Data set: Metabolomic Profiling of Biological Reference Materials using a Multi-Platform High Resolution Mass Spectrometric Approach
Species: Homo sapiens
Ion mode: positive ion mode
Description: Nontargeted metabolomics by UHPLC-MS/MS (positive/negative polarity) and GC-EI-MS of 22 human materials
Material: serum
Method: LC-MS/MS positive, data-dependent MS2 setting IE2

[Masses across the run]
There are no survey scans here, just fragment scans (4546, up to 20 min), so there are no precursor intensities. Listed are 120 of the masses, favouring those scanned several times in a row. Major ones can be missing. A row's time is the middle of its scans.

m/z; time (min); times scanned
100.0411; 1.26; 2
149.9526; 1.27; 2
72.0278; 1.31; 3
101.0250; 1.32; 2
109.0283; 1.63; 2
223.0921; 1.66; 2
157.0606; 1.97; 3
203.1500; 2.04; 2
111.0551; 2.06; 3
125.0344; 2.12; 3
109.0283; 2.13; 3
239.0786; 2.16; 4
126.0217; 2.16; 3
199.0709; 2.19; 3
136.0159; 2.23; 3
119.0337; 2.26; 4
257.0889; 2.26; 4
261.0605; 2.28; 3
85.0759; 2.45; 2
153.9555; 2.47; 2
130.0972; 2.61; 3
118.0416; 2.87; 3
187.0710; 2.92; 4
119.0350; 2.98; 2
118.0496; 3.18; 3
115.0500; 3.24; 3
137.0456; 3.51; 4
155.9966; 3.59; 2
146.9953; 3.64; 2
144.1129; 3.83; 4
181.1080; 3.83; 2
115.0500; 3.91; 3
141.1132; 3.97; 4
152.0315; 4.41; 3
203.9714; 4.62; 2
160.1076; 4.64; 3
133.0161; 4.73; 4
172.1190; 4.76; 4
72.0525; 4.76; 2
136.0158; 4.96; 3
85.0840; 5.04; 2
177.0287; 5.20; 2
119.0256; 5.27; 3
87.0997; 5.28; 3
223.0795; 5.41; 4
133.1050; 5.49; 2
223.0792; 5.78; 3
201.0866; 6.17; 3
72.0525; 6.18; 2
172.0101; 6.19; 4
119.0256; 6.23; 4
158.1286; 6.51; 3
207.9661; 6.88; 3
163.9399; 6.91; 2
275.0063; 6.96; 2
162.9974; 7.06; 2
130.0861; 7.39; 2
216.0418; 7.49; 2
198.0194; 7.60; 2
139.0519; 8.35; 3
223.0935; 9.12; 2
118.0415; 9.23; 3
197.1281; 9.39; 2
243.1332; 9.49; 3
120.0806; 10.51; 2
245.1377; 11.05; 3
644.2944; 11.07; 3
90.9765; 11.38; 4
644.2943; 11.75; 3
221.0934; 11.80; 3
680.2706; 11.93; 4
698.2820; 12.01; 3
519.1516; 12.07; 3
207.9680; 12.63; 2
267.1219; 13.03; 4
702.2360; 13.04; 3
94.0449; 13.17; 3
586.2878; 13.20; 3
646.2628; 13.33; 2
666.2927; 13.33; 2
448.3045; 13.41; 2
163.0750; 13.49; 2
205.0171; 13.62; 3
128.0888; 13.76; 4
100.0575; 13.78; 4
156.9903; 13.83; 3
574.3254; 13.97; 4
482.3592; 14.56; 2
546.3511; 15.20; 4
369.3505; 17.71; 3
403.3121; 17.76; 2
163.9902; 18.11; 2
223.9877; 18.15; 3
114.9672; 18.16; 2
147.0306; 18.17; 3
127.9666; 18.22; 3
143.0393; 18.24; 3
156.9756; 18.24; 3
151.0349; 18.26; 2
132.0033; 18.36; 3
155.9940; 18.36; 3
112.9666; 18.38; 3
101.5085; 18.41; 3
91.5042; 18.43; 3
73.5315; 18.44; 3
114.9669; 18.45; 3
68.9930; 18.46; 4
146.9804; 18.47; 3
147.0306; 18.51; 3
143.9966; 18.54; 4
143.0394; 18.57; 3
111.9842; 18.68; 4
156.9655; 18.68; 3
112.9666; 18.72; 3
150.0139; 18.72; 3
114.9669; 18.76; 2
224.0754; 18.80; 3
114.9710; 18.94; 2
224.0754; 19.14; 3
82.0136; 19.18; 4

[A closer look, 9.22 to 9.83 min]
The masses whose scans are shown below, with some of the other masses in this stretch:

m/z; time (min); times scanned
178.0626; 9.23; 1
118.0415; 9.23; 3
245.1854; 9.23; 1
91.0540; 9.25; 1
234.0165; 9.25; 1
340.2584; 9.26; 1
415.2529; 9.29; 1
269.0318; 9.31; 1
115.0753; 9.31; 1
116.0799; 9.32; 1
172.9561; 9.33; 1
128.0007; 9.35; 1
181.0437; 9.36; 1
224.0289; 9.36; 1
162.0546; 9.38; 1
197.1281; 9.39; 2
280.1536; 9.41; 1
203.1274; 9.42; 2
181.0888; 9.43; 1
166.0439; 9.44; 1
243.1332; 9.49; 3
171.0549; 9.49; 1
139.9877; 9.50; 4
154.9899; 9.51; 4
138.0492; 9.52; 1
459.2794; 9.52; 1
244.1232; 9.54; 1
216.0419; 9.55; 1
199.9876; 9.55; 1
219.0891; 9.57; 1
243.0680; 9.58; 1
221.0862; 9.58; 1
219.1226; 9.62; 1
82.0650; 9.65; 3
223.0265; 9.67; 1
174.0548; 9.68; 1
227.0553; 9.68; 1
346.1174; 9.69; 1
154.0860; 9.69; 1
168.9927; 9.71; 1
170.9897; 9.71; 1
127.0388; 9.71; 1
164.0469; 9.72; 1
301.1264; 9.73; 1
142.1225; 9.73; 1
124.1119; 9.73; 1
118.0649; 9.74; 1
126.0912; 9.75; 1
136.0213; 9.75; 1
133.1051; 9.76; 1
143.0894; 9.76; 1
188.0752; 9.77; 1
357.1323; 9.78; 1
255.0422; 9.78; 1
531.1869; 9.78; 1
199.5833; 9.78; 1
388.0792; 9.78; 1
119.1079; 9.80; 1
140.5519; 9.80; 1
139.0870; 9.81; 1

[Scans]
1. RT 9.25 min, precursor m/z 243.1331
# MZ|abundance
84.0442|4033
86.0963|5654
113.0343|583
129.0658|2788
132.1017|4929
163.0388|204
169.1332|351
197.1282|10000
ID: Ion C11H19N2O4+, likely [M+H]+ of C11H18N2O4; structure open.
Peak assignments: m/z 84.0442 C4H6NO+ | m/z 86.0963 C5H12N+ | m/z 113.0343 C4H5N2O2+ | m/z 129.0658 C5H9N2O2+ | m/z 132.1017 C6H14NO2+ | m/z 197.1282 C10H17N2O2+
Structure candidates for C11H18N2O4 [M+H]+, most likely first: 3-(5-butan-2-yl-3,6-dioxopiperazin-2-yl)propanoic acid, CCC(C)C1NC(=O)C(CCC(=O)O)NC1=O: 6% | PyroglutamylIsoleucine, CCC(C)C(NC(=O)C1CCC(=O)N1)C(=O)O: 6% | Pyroglutamylleucine, CC(C)CC(NC(=O)C1CCC(=O)N1)C(=O)O: 5% | not listed: 83%

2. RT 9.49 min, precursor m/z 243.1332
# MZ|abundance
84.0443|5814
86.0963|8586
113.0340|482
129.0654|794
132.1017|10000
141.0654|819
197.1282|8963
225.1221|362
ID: Ion C11H19N2O4+, likely [M+H]+ of C11H18N2O4; structure open.
Peak assignments: m/z 84.0443 C4H6NO+ | m/z 86.0963 C5H12N+ | m/z 113.0340 C4H5N2O2+ | m/z 129.0654 C5H9N2O2+ | m/z 132.1017 C6H14NO2+ | m/z 141.0654 C6H9N2O2+ | m/z 197.1282 C10H17N2O2+
Structure candidates for C11H18N2O4 [M+H]+, most likely first: 3-(5-butan-2-yl-3,6-dioxopiperazin-2-yl)propanoic acid, CCC(C)C1NC(=O)C(CCC(=O)O)NC1=O: 6% | PyroglutamylIsoleucine, CCC(C)C(NC(=O)C1CCC(=O)N1)C(=O)O: 6% | Pyroglutamylleucine, CC(C)CC(NC(=O)C1CCC(=O)N1)C(=O)O: 5% | not listed: 83%

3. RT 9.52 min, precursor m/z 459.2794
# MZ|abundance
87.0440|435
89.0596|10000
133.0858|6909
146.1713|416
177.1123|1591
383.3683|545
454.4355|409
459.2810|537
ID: [M+H]+ of C20H42O11: decaethylene glycol, OCCOCCOCCOCCOCCOCCOCCOCCOCCOCCO.
Peak assignments: m/z 87.0440 C4H7O2+ | m/z 89.0596 C4H9O2+ (*CCOCCO) | m/z 133.0858 C6H13O3+ (*CCOCCOCCO) | m/z 177.1123 C8H17O4+ (*CCOCCOCCOCCO) | m/z 459.2810 C20H43O11+ (precursor)
Structure candidates for C20H42O11 [M+H]+, most likely first: decaethylene glycol, OCCOCCOCCOCCOCCOCCOCCOCCOCCOCCO: 91% | not listed: 9%

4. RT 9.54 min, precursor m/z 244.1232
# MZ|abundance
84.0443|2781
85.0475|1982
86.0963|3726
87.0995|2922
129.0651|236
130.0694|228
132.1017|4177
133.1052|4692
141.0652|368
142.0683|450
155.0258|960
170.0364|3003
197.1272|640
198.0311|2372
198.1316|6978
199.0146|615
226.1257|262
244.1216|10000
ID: Unassigned.

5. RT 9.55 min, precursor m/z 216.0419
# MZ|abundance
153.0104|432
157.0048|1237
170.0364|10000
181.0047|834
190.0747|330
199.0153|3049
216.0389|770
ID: [M+H]+, C9H10ClNO3, c1c(CC(N)C(=O)O)ccc(O)c1Cl, 3-Chlorotyrosine [level 2].
Peak assignments: m/z 153.0104 C8H6ClO+ | m/z 157.0048 C7H6ClO2+ | m/z 170.0364 C8H9ClNO+ | m/z 181.0047 C9H6ClO2+ | m/z 199.0153 C9H8ClO3+

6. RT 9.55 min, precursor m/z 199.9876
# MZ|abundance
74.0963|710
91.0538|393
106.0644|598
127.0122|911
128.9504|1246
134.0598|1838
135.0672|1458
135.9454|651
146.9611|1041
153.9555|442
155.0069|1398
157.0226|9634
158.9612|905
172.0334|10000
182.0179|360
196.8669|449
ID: No annotation.

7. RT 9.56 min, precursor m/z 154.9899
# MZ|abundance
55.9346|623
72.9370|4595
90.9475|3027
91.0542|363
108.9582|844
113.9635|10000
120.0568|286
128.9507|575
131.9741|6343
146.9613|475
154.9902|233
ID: Reads as inorganic or metal-containing ion.

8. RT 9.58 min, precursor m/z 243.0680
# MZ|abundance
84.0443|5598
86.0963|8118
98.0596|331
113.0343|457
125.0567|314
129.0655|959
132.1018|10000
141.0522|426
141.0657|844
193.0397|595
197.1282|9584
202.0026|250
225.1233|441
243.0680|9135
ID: Not annotated.

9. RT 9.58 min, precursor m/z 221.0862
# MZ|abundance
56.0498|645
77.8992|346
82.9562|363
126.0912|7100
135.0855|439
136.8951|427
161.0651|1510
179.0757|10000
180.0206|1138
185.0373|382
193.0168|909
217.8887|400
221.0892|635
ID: Tentative composition C9H16ClN2O2+. The selected precursor is its M+2 isotope peak.

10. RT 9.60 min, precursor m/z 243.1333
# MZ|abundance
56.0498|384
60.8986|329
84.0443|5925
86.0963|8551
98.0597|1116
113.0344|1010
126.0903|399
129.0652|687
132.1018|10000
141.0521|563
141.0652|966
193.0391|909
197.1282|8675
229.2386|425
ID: Ion C11H19N2O4+, likely [M+H]+ of C11H18N2O4; structure open. Likely class: Carboxylic acids and derivatives.
Peak assignments: m/z 84.0443 C4H6NO+ | m/z 86.0963 C5H12N+ | m/z 98.0597 C5H8NO+ | m/z 113.0344 C4H5N2O2+ | m/z 129.0652 C5H9N2O2+ | m/z 132.1018 C6H14NO2+ | m/z 141.0652 C6H9N2O2+ | m/z 197.1282 C10H17N2O2+
Structure candidates for C11H18N2O4 [M+H]+, most likely first: 3-(5-butan-2-yl-3,6-dioxopiperazin-2-yl)propanoic acid, CCC(C)C1NC(=O)C(CCC(=O)O)NC1=O: 5% | PyroglutamylIsoleucine, CCC(C)C(NC(=O)C1CCC(=O)N1)C(=O)O: 5% | Pyroglutamylleucine, CC(C)CC(NC(=O)C1CCC(=O)N1)C(=O)O: 5% | not listed: 85%

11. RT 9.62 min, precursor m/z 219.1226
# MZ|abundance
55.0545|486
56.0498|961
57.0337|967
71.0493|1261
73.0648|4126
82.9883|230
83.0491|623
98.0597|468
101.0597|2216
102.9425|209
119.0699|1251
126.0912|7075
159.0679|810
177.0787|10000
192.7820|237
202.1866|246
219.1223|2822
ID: Tentative composition C10H19O5+. This spectrum alone may not be enough to confirm it. Much of the strong signal is not assigned to this ion.

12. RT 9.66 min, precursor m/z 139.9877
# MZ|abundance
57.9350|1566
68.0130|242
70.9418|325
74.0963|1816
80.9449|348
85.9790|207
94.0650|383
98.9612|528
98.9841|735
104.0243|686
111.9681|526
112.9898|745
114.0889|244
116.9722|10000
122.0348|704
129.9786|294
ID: Reads as inorganic or metal-containing ion.

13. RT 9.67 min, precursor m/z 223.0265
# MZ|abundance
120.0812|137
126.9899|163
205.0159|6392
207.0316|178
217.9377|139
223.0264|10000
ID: Ion C10H8ClN2O2+, likely [M+H]+ of C10H7ClN2O2; structure open.
Peak assignments: m/z 205.0159 C10H6ClN2O+ | m/z 223.0264 C10H8ClN2O2+ (precursor)
Structure candidates for C10H7ClN2O2 [M+H]+, most likely first: 4-chloro-2-pyrazol-1-ylbenzoic acid, O=C(O)c1ccc(Cl)cc1-n1cccn1: 12% | not listed: 88%

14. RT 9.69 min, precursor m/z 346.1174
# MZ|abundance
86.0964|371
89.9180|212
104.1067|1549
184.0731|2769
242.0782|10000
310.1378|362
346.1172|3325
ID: Formula candidates: C11H26NO7P2+ 0.53. Under C11H26NO7P2+: fragments: 184.0731 C5H15NO4P+, 104.1067 C5H14NO+.

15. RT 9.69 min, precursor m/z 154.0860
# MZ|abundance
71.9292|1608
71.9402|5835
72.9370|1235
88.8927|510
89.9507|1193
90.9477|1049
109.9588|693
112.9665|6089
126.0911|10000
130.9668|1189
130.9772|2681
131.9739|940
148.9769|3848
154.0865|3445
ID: Tentative composition C8H12NO2+. Much of the strong signal is not assigned to this ion.

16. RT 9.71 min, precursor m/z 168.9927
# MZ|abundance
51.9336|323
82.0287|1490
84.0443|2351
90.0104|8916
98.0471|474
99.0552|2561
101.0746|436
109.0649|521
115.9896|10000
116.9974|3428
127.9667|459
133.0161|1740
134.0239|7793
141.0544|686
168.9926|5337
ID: Composition C5H6NaO3S+; not identified further. This ion alone may not settle the call. Much of the strong signal is not assigned to this ion.

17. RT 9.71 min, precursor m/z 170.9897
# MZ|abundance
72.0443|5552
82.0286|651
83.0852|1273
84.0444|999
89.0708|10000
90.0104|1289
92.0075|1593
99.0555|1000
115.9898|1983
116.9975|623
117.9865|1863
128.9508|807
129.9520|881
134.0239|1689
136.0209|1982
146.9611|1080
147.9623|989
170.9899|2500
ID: No annotation.

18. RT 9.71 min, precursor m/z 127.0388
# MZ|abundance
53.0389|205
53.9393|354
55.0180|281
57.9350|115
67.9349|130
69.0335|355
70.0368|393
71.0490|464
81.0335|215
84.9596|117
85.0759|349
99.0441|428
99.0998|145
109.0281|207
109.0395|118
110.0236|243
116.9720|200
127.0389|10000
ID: Composition C6H7O3+; not identified further.

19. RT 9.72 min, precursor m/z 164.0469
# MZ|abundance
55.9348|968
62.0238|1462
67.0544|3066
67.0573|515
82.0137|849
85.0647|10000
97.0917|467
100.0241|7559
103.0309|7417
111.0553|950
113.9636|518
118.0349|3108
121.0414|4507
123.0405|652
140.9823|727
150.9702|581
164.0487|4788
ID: Composition C7H11KNO+; not identified further. This ion alone may not settle the call.

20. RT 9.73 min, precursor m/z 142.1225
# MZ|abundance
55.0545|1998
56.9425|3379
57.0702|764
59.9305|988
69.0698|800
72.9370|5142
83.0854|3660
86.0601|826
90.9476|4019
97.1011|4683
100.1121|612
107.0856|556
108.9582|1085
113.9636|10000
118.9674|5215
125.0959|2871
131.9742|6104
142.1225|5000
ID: Tentative composition C8H16NO+. Much of the strong signal is not assigned to this ion.

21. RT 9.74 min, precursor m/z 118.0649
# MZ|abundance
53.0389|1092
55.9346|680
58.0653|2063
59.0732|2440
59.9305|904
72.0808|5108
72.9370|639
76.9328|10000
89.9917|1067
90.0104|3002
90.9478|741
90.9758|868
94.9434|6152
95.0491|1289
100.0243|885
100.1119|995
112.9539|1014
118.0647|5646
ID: Composition C8H8N+; not identified further.

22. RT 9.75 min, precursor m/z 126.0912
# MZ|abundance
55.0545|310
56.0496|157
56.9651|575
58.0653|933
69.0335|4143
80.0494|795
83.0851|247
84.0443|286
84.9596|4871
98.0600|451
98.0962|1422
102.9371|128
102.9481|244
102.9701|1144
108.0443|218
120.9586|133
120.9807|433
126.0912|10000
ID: Composition C7H12NO+; not identified further.
Peak assignments: m/z 55.0545 C4H7+ | m/z 58.0653 C3H8N+ | m/z 69.0335 C4H5O+ | m/z 80.0494 C5H6N+ | m/z 83.0851 C6H11+ | m/z 84.0443 C4H6NO+ | m/z 98.0600 C5H8NO+ | m/z 98.0962 C6H12N+ | m/z 126.0912 C7H12NO+ (precursor)

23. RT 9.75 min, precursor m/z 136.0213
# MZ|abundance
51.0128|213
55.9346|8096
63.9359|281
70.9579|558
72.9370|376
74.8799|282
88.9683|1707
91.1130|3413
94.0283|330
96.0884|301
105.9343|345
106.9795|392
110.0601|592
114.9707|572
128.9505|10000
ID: Reads as inorganic or metal-containing ion.

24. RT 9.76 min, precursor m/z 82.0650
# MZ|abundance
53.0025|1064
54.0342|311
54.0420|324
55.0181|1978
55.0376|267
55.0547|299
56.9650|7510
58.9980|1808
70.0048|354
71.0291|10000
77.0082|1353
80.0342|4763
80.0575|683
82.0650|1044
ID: Composition C5H8N+; not identified further. This ion alone may not settle the call. Much of the strong signal is not assigned to this ion.

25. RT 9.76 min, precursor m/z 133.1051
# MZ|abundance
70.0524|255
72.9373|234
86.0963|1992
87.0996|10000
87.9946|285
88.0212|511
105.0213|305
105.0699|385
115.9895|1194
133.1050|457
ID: Composition C6H14NO2+; not identified further. The selected precursor is its M+1 isotope peak.

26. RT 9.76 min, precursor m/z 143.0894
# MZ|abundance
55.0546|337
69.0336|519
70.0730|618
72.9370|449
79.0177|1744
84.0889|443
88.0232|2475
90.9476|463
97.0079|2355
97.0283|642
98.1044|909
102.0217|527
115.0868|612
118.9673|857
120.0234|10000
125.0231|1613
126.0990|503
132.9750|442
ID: No confident match or formula.

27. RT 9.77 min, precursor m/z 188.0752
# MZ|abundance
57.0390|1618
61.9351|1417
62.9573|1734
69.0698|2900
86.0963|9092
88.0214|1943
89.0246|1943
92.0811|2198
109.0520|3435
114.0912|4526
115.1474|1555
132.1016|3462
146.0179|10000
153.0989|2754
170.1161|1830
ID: Small ions: 114.0912 C6H12NO+, 86.0963 C5H12N+, 69.0698 C5H9+. Often a marker: 86.0963 (leucine or isoleucine immonium); isomers are possible.

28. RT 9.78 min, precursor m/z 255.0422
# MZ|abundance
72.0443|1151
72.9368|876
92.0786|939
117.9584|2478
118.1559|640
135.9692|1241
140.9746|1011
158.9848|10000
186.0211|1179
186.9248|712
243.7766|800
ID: Reads as inorganic or metal-containing ion.

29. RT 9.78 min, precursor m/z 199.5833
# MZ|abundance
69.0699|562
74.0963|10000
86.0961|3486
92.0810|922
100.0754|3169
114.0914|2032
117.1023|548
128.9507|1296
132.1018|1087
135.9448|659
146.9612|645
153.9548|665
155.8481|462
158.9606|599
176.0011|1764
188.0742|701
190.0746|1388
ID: Unassigned.

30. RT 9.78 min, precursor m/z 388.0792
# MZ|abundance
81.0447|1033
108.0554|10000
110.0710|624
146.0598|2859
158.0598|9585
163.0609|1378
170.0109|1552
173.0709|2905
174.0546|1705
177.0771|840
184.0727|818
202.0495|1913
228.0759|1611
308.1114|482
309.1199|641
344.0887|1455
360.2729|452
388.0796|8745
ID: Mass differences fit CO2 to 344.0887. Small ions: 110.0710 C5H8N3+, 108.0554 C5H6N3+, 81.0447 C4H5N2+.

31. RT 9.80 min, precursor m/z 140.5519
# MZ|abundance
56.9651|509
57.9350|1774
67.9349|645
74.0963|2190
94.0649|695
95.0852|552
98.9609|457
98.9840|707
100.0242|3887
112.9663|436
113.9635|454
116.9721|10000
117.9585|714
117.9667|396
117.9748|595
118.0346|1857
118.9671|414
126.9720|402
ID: Not annotated.

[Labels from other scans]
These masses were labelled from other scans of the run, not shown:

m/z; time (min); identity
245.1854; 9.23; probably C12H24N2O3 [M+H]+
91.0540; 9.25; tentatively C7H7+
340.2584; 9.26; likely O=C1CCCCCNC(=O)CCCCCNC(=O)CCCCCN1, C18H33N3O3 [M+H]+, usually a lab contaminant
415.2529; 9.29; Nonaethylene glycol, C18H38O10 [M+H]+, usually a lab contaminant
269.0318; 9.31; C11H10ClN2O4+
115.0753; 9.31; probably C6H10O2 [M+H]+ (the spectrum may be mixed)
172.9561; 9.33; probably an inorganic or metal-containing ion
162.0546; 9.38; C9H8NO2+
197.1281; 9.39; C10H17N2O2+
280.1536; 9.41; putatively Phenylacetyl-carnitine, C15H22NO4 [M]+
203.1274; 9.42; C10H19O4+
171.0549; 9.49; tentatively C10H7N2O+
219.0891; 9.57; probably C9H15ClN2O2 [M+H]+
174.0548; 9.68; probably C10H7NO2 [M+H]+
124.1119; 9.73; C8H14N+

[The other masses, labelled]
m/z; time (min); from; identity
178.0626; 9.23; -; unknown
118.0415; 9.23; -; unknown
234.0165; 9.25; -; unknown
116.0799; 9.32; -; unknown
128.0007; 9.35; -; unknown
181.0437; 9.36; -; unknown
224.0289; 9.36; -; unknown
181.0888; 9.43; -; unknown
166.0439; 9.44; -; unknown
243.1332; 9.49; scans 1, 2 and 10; probably C11H18N2O4 [M+H]+
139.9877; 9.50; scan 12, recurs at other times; probably an inorganic or metal-containing ion (perhaps background, or a peak's tail)
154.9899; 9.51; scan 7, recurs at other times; probably an inorganic or metal-containing ion (perhaps background, or a peak's tail)
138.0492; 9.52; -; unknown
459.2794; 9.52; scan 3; decaethylene glycol, C20H42O11 [M+H]+, usually a lab contaminant
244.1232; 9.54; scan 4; unknown
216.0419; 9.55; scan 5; putatively 3-Chlorotyrosine, C9H10ClNO3 [M+H]+
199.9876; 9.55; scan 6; unknown
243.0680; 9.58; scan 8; unknown
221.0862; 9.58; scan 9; perhaps an isotope peak of C9H16ClN2O2+
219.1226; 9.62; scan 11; tentatively C10H19O5+ (the spectrum may be mixed)
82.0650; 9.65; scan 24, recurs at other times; probably C5H8N+ (the spectrum may be mixed) (perhaps background, or a peak's tail)
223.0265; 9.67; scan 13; probably C10H7ClN2O2 [M+H]+
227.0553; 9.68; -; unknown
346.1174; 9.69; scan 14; unknown
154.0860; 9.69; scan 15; tentatively C8H12NO2+ (the spectrum may be mixed)
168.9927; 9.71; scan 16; probably C5H6NaO3S+ (the spectrum may be mixed)
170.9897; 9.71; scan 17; unknown
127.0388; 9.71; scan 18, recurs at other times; probably C6H7O3+ (perhaps background, or a peak's tail)
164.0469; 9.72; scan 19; probably C7H11KNO+
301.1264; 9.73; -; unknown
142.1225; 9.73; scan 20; tentatively C8H16NO+ (the spectrum may be mixed)
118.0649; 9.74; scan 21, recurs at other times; probably C8H8N+ (perhaps background, or a peak's tail)
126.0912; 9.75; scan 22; C7H12NO+
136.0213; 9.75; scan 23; probably an inorganic or metal-containing ion
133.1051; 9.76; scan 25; perhaps an isotope peak of C6H14NO2+
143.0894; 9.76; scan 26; unknown
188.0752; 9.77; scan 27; unknown
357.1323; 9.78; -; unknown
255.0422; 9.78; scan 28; probably an inorganic or metal-containing ion
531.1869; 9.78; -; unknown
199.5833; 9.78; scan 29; unknown
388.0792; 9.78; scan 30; unknown
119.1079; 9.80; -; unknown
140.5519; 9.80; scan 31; unknown
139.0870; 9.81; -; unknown